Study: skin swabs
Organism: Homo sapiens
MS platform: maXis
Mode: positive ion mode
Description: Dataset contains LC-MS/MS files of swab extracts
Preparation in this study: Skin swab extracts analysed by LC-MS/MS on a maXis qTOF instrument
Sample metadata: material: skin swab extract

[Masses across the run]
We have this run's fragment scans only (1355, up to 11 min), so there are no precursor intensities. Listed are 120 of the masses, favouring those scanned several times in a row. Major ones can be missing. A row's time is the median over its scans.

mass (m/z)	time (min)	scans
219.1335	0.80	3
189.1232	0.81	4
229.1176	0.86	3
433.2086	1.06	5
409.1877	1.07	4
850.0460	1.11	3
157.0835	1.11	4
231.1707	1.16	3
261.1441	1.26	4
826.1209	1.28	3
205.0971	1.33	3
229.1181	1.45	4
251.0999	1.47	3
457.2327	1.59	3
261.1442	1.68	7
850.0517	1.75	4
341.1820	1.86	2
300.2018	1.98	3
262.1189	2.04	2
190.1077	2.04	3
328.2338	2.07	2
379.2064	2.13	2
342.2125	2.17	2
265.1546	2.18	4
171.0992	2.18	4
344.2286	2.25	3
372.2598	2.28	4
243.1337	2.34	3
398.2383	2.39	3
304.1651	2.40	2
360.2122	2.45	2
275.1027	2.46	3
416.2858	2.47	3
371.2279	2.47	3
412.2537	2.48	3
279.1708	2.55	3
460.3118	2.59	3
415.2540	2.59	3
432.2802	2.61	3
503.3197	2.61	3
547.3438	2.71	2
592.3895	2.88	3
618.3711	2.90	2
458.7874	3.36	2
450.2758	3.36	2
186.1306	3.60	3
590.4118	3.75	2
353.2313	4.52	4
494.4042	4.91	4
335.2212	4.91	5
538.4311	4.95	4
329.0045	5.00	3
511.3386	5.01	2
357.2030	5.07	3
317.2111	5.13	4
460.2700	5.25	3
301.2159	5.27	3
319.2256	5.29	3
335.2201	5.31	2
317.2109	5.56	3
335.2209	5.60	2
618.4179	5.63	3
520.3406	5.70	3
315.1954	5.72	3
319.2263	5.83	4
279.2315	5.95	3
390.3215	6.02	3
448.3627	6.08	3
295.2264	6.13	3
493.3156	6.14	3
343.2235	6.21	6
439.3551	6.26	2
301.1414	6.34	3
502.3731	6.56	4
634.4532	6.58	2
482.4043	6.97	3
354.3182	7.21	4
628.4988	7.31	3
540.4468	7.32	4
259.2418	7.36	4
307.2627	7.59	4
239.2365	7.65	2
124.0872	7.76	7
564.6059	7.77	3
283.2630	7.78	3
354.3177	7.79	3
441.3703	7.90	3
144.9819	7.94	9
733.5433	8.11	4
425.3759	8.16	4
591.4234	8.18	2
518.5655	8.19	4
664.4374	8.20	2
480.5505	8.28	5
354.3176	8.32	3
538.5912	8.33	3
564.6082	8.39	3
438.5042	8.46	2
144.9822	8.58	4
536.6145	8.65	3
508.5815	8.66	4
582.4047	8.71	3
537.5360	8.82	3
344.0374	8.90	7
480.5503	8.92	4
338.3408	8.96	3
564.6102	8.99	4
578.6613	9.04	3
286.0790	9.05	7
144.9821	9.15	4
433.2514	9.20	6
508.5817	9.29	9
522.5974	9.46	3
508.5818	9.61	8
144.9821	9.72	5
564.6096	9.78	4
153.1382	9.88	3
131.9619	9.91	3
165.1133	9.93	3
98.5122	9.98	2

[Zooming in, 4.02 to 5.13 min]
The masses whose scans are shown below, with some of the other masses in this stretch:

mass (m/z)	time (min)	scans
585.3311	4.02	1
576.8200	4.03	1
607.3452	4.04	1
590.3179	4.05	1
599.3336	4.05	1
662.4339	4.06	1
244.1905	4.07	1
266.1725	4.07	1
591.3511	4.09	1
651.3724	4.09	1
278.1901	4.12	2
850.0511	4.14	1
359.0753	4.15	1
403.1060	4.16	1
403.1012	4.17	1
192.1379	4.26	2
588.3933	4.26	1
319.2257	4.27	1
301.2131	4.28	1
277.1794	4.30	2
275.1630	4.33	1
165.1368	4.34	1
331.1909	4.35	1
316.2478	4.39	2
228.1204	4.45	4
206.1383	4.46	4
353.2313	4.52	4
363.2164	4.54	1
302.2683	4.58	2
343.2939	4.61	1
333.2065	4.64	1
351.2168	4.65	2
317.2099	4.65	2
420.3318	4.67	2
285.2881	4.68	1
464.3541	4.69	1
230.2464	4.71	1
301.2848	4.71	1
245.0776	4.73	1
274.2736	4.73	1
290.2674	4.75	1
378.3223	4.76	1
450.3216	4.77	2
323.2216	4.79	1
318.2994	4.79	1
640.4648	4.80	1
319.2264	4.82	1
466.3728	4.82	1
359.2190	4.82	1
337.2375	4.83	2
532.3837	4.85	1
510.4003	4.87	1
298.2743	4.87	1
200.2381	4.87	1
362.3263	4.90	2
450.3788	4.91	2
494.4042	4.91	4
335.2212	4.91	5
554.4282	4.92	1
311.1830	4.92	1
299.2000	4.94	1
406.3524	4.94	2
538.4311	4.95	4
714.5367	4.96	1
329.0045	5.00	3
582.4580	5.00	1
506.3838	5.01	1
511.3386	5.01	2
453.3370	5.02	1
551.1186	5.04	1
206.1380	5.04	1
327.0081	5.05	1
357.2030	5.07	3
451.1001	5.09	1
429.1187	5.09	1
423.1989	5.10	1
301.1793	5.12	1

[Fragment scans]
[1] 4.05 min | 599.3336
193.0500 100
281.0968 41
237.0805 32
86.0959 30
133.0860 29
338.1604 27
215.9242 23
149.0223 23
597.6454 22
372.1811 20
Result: By mass alone: 86.0959 C5H12N+. Possible markers: 86.0959 (leucine or isoleucine immonium). No confident formula. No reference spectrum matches.

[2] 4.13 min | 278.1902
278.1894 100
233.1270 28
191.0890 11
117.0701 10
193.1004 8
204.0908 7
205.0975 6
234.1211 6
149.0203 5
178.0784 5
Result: The ion is C20H24N+. A better scan would help confirm this.

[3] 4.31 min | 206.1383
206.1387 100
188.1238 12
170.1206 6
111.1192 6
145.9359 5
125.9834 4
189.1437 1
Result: Ion formula probably C9H20NO4+. A better scan would help confirm this.

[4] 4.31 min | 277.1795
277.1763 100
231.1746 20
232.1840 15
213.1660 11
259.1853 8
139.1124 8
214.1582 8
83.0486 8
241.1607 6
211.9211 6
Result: Ion formula probably C17H25O3+. (p = 0.87).
Fragment ions: 83.0486 C5H7O+; 139.1124 C9H15O+; 213.1660 C16H21+ loss of CH2O2 + H2O; 231.1746 C16H23O+ loss of CH2O2; 241.1607 C17H21O+ loss of 2 H2O; 277.1763 C17H25O3+ precursor

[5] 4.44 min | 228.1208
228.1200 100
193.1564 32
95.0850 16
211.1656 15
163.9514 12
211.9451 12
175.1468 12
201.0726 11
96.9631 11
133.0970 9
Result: Ion formula probably C9H19NNaO4+. This ion alone may not settle the call.

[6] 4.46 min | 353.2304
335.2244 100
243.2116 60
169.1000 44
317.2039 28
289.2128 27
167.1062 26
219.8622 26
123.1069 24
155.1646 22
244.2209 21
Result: Tentatively 15-keto Prostaglandin E1, CCCCCC(=O)C=CC1C(O)CC(=O)C1CCCCCCC(=O)O (C20H32O5, [M+H]+). (p = 0.58).
Chance of each structure for C20H32O5 [M+H]+: 15-keto Prostaglandin E1, CCCCCC(=O)C=CC1C(O)CC(=O)C1CCCCCCC(=O)O: 0.58; something else: 0.42
Fragment ions: 167.1062 C10H15O2+; 169.1000 C13H13+; 243.2116 C18H27+; 289.2128 C19H29O2+ loss of CH2O2 + H2O; 335.2244 C20H31O4+ loss of H2O

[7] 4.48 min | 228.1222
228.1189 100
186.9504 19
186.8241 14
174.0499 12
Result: Ion formula probably C9H19NNaO4+. This ion alone may not settle the call.

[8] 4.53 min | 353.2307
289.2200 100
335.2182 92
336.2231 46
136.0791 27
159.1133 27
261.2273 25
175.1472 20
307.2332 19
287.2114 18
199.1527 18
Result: Ion formula probably C20H33O5+. Much of the strong signal is not assigned to this ion.

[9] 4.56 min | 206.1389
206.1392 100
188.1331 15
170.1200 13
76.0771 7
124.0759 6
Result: The ion is C9H20NO4+. A better scan would help confirm this.

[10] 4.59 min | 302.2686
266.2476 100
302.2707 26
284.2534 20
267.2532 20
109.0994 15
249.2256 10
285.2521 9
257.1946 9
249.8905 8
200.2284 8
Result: Ion formula probably C17H36NO3+. (p = 0.77).
Chance of each structure for C17H35NO3 [M+H]+: 2-(hydroxymethyl)-6-undecylpiperidine-3,4-diol, CCCCCCCCCCCC1CC(O)C(O)C(CO)N1: 0.16; 2-dodecyl-5-(hydroxymethyl)pyrrolidine-3,4-diol, CCCCCCCCCCCCC1NC(CO)C(O)C1O: 0.11; 14-(2-hydroxypropylamino)tetradecanoic acid, CC(O)CNCCCCCCCCCCCCCC(=O)O: 0.09; something else: 0.64
Fragment ions: 109.0994 C8H13+; 266.2476 C17H32NO+ loss of 2 H2O; 302.2707 C17H36NO3+ precursor

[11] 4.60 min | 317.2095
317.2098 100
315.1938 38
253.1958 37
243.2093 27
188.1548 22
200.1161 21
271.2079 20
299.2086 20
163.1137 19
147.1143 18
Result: Ion C20H29O3+, likely [M+H]+ of C20H28O3; structure open.

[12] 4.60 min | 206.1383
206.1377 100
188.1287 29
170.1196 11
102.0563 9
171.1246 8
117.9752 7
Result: [M+H]+ of C9H19NO4; a weak lead is Dexpanthenol, CC(C)(CO)C(O)C(=O)NCCCO or something close to it. (p = 0.52).
Chance of each structure for C9H19NO4 [M+H]+: Dexpanthenol, CC(C)(CO)C(O)C(=O)NCCCO: 0.48; something else: 0.52
Fragment ions: 102.0563 C4H8NO2+; 188.1287 C9H18NO3+ loss of H2O; 206.1377 C9H20NO4+ precursor

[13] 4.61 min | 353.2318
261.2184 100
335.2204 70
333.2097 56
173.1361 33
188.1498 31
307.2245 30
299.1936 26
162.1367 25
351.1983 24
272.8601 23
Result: Mass differences fit H2O to 335.2204, CH2O2 to 307.2245. No confident formula. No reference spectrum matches.

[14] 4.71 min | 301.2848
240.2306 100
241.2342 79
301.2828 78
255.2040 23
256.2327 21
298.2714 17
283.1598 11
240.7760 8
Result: Ion formula probably C17H37N2O2+.

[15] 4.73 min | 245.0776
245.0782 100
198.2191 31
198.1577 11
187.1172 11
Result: Ion formula probably C12H14NaO4+. This ion alone may not settle the call.

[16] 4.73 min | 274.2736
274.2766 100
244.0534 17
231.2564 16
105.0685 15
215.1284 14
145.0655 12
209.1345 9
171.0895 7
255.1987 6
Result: The ion is C16H36NO2+. A better scan would help confirm this.

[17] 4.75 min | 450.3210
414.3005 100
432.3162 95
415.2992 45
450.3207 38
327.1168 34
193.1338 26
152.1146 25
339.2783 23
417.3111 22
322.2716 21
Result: The ion is C26H44NO5+.

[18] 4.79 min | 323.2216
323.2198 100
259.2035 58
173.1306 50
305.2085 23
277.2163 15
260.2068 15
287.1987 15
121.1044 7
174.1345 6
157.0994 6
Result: Ion C19H31O4+, likely [M+H]+ of C19H30O4; structure open. (p = 0.73).
Fragment ions: 157.0994 C12H13+; 173.1306 C13H17+; 259.2035 C18H27O+ loss of CH2O2 + H2O; 277.2163 C18H29O2+ loss of CH2O2; 287.1987 C19H27O2+ loss of 2 H2O; 305.2085 C19H29O3+ loss of H2O; 323.2198 C19H31O4+ precursor

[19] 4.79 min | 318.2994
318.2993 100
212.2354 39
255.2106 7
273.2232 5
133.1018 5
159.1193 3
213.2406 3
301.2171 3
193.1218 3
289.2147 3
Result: Ion formula probably C18H40NO3+. (p = 0.71).
Fragment ions: 133.1018 C10H13+; 212.2354 C14H30N+; 318.2993 C18H40NO3+ precursor

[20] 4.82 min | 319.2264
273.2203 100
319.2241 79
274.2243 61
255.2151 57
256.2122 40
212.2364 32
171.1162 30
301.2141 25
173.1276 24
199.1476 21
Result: The ion is C20H31O3+. Much of the strong signal is not assigned to this ion.

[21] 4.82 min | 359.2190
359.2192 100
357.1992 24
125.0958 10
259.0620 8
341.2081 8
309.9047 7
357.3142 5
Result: The ion is C20H32NaO4+. This ion alone may not settle the call.

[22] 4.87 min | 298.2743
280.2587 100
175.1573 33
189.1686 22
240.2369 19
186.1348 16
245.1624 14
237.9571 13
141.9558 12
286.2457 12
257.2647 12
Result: Ion formula probably C18H36NO2+. Much of the strong signal is not assigned to this ion.

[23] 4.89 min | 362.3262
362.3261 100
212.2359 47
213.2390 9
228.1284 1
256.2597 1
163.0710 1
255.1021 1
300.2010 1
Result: [M+H]+ of C20H43NO4; a weak lead is 2-[2-[2-[2-(dodecylamino)ethoxy]ethoxy]ethoxy]ethanol, CCCCCCCCCCCCNCCOCCOCCOCCO or something close to it. A better scan would help confirm this. (p = 0.66).
Fragment ions: 212.2359 C14H30N+; 362.3261 C20H44NO4+ precursor

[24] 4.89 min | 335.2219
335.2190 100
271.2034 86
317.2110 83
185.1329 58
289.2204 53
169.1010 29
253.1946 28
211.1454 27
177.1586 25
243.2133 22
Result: Ion C20H31O4+, likely [M+H]+ of C20H30O4; structure open. (p = 0.82).
Fragment ions: 169.1010 C13H13+; 185.1329 C14H17+; 243.2133 C18H27+ loss of C2H4O4; 253.1946 C19H25+; 271.2034 C19H27O+ loss of CH2O2 + H2O; 317.2110 C20H29O3+ loss of H2O; 335.2190 C20H31O4+ precursor

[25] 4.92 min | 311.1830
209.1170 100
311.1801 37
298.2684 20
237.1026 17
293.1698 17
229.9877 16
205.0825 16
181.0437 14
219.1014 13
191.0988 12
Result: Ion formula probably C17H27O5+. The call may need more than this one scan.

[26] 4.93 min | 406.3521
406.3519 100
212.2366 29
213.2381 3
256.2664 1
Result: Ion C22H48NO5+, likely [M+H]+ of C22H47NO5; structure open. (p = 0.90). Class: Organonitrogen compounds.
Chance of each structure for C22H47NO5 [M+H]+: CCCCCCCCCCCCNCCOCCOCCOCCOCCO (in silico): 0.23; something else: 0.77
Fragment ions: 212.2366 C14H30N+; 406.3519 C22H48NO5+ precursor

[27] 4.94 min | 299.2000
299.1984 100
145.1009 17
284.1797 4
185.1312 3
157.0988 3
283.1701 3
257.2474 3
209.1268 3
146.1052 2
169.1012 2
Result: Ion formula probably C20H27O2+. (p = 0.88).
Chance of each structure: CC(C)(O)c1ccc2c(c1)CCC1C(C)(C(=O)O)CCCC21C as [M+H-H2O]+: 0.19; C=C(C)c1ccc2c(c1)CCC1C(C)(C(=O)O)CCCC21C as [M+H]+: 0.10; CC#CC12CCC(=O)C=C1C1(C)CCC(=O)C(C)(C)C1CC2 as [M+H]+: 0.03; something else: 0.68
Fragment ions: 145.1009 C11H13+; 169.1012 C13H13+; 185.1312 C14H17+; 283.1701 C19H23O2+ loss of CH4; 299.1984 C20H27O2+ precursor

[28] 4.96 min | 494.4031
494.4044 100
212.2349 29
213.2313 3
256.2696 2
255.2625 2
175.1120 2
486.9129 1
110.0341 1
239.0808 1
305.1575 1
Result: Ion C26H56NO7+, likely [M+H]+ of C26H55NO7; structure open. A better scan would help confirm this. (p = 0.74).
Fragment ions: 175.1120 C12H15O+; 212.2349 C14H30N+; 494.4044 C26H56NO7+ precursor

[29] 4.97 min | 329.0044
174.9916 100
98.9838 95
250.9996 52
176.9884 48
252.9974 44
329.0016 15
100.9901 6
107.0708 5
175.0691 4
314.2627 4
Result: Tentative formulas, best first: C6H11N4O8P2+, score 0.08. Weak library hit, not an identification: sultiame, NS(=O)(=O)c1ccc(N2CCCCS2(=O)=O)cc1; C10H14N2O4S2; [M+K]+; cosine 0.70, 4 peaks.

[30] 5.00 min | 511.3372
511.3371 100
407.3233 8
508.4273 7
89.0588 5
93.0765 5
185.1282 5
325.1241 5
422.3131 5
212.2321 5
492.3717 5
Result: Ion formula probably C30H48NaO5+. This ion alone may not settle the call.

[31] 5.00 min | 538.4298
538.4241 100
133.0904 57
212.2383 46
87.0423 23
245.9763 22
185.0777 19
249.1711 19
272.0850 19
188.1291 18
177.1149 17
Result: Ion formula probably C28H60NO8+. A better scan would help confirm this. Much of the strong signal is not assigned to this ion.

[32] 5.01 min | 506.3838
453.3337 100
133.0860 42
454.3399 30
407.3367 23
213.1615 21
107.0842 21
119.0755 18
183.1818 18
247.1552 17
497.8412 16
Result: Ion formula probably C30H52NO5+. (p = 0.59).
Fragment ions: 107.0842 C8H11+; 213.1615 C16H21+; 247.1552 C12H23O5+; 453.3337 C30H45O3+ loss of 2 H2O + NH3

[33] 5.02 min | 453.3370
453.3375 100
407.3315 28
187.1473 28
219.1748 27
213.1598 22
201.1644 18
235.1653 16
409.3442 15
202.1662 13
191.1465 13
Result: Ion formula probably C30H45O3+.

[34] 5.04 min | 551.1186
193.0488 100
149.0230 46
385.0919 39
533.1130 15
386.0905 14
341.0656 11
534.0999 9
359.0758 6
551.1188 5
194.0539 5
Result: Ion C28H23O12+, likely [M+H]+ of C28H22O12; structure open. (p = 0.73).
Chance of each structure for C28H22O12 [M+H]+: O=C(O)c1ccc(C(=O)OCCOC(=O)c2ccc(C(=O)OCCOC(=O)c3ccc(C(=O)O)cc3)cc2)cc1: 0.43; something else: 0.57
Fragment ions: 149.0230 C8H5O3+; 193.0488 C10H9O4+; 341.0656 C18H13O7+; 359.0758 C18H15O8+; 385.0919 C20H17O8+; 533.1130 C28H21O11+ loss of H2O; 551.1188 C28H23O12+ precursor

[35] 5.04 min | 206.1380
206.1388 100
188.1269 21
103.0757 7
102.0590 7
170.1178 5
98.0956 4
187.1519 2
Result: Likely Dexpanthenol, CC(C)(CO)C(O)C(=O)NCCCO (C9H19NO4, [M+H]+). (p = 0.89).
Chance of each structure for C9H19NO4 [M+H]+: Dexpanthenol, CC(C)(CO)C(O)C(=O)NCCCO: 0.89; something else: 0.11
Fragment ions: 98.0956 C6H12N+; 103.0757 C5H11O2+; 170.1178 C9H16NO2+ loss of 2 H2O; 188.1269 C9H18NO3+ loss of H2O; 206.1388 C9H20NO4+ precursor

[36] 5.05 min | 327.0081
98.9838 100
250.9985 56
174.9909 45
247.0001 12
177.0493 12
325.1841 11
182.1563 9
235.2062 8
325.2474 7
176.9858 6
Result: Ion formula probably C9H19Cl3O4P+. (p = 0.80).
Chance of each structure for C9H18Cl3O4P [M+H]+: Tris(2-chloropropyl) phosphate, CC(Cl)COP(=O)(OCC(C)Cl)OCC(C)Cl: 0.37; Tris(1-chloro-2-propyl)phosphate, CC(CCl)OP(=O)(OC(C)CCl)OC(C)CCl: 0.17; bis(1-chloropropan-2-yl) 2-chloropropyl phosphate, CC(Cl)COP(=O)(OC(C)CCl)OC(C)CCl: 0.06; 1-chloropropan-2-yl bis(2-chloropropyl) phosphate, CC(Cl)COP(=O)(OCC(C)Cl)OC(C)CCl: 0.04; Tris(3-chloropropyl) phosphate, O=P(OCCCCl)(OCCCCl)OCCCCl: 0.04; something else: 0.32

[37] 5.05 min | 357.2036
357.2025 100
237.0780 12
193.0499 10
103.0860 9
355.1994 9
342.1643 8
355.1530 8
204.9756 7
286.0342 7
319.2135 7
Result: Ion formula probably C20H30NaO4+. A better scan would help confirm this.

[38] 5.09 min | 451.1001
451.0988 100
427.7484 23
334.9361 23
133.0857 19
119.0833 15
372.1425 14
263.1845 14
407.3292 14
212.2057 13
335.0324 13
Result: The ion is C22H20NaO9+. This ion alone may not settle the call.

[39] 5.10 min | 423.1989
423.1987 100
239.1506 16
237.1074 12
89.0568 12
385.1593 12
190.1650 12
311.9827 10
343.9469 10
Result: The ion is C20H32NaO8+. This ion alone may not settle the call.

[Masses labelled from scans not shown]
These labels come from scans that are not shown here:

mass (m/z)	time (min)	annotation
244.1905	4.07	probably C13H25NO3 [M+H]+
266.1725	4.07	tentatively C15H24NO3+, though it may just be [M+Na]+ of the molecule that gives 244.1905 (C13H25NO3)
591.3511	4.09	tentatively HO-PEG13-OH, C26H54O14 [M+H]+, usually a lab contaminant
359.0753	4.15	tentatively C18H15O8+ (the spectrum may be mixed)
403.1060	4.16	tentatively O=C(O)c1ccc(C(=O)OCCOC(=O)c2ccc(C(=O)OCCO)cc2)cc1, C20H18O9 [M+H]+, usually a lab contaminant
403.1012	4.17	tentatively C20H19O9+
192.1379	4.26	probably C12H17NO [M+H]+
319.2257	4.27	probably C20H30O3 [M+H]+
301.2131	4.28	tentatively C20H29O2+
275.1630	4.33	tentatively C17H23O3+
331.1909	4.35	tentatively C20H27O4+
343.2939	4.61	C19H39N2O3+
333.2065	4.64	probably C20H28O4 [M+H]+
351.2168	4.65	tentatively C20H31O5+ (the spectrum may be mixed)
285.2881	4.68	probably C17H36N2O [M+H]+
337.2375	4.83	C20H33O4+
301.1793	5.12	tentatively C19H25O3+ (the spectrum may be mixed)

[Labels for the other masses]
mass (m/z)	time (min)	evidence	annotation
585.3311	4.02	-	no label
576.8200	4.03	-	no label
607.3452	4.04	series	probably an ethoxylated polymer, one of a series 44.026 Da apart in neutral mass
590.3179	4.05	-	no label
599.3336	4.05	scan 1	no label
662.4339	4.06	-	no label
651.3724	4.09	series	probably an ethoxylated polymer, one of a series 44.026 Da apart in neutral mass
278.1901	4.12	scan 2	probably C20H24N+
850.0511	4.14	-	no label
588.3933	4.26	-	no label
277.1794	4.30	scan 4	tentatively C17H25O3+
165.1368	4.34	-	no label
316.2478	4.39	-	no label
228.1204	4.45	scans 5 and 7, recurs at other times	tentatively C9H19NNaO4+ (perhaps background, or a peak's tail)
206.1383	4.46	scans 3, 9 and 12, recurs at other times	tentatively Dexpanthenol or an isomer, C9H19NO4 [M+H]+ (perhaps background, or a peak's tail)
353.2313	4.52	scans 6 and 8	tentatively 15-keto Prostaglandin E1, C20H32O5 [M+H]+
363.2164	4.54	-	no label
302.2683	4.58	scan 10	tentatively C17H36NO3+
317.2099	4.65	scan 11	probably C20H28O3 [M+H]+
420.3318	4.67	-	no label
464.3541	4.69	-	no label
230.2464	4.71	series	probably an ethoxylated polymer, one of a series 44.026 Da apart in neutral mass
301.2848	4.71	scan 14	tentatively C17H37N2O2+
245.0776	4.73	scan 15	tentatively C12H14NaO4+
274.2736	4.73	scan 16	probably C16H36NO2+, in a PEG-type series, so probably a contaminant
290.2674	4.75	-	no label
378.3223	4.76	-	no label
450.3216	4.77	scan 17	probably C26H44NO5+
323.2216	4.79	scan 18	probably C19H30O4 [M+H]+
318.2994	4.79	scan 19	tentatively C18H40NO3+, in a PEG-type series, so probably a contaminant
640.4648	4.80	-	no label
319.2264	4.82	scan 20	probably C20H31O3+ (the spectrum may be mixed)
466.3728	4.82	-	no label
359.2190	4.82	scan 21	probably C20H32NaO4+
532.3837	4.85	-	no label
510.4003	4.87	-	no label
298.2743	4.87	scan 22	tentatively C18H36NO2+ (the spectrum may be mixed)
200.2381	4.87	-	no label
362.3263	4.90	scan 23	tentatively 2-[2-[2-[2-(dodecylamino)ethoxy]ethoxy]ethoxy]ethanol or an isomer, C20H43NO4 [M+H]+, usually a lab contaminant
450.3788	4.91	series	probably an ethoxylated polymer, one of a series 44.026 Da apart in neutral mass
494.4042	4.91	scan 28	probably C26H55NO7 [M+H]+, in a PEG-type series, so probably a contaminant
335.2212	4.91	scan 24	probably C20H30O4 [M+H]+
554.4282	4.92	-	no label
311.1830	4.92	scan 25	tentatively C17H27O5+
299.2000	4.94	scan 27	tentatively C20H27O2+
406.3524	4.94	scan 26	probably C22H47NO5 [M+H]+, in a PEG-type series, so probably a contaminant
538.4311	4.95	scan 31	tentatively C28H60NO8+ (the spectrum may be mixed), in a PEG-type series, so probably a contaminant
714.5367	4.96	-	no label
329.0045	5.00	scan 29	no label
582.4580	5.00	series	probably an ethoxylated polymer, one of a series 44.026 Da apart in neutral mass
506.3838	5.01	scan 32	tentatively C30H52NO5+
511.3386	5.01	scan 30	tentatively C30H48NaO5+
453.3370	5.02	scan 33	tentatively C30H45O3+
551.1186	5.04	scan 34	probably C28H22O12 [M+H]+
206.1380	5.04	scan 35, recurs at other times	likely Dexpanthenol, C9H19NO4 [M+H]+ (perhaps background, or a peak's tail)
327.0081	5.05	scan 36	tentatively C9H19Cl3O4P+
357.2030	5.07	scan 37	tentatively C20H30NaO4+
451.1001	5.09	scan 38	probably C22H20NaO9+
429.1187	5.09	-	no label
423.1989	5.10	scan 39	probably C20H32NaO8+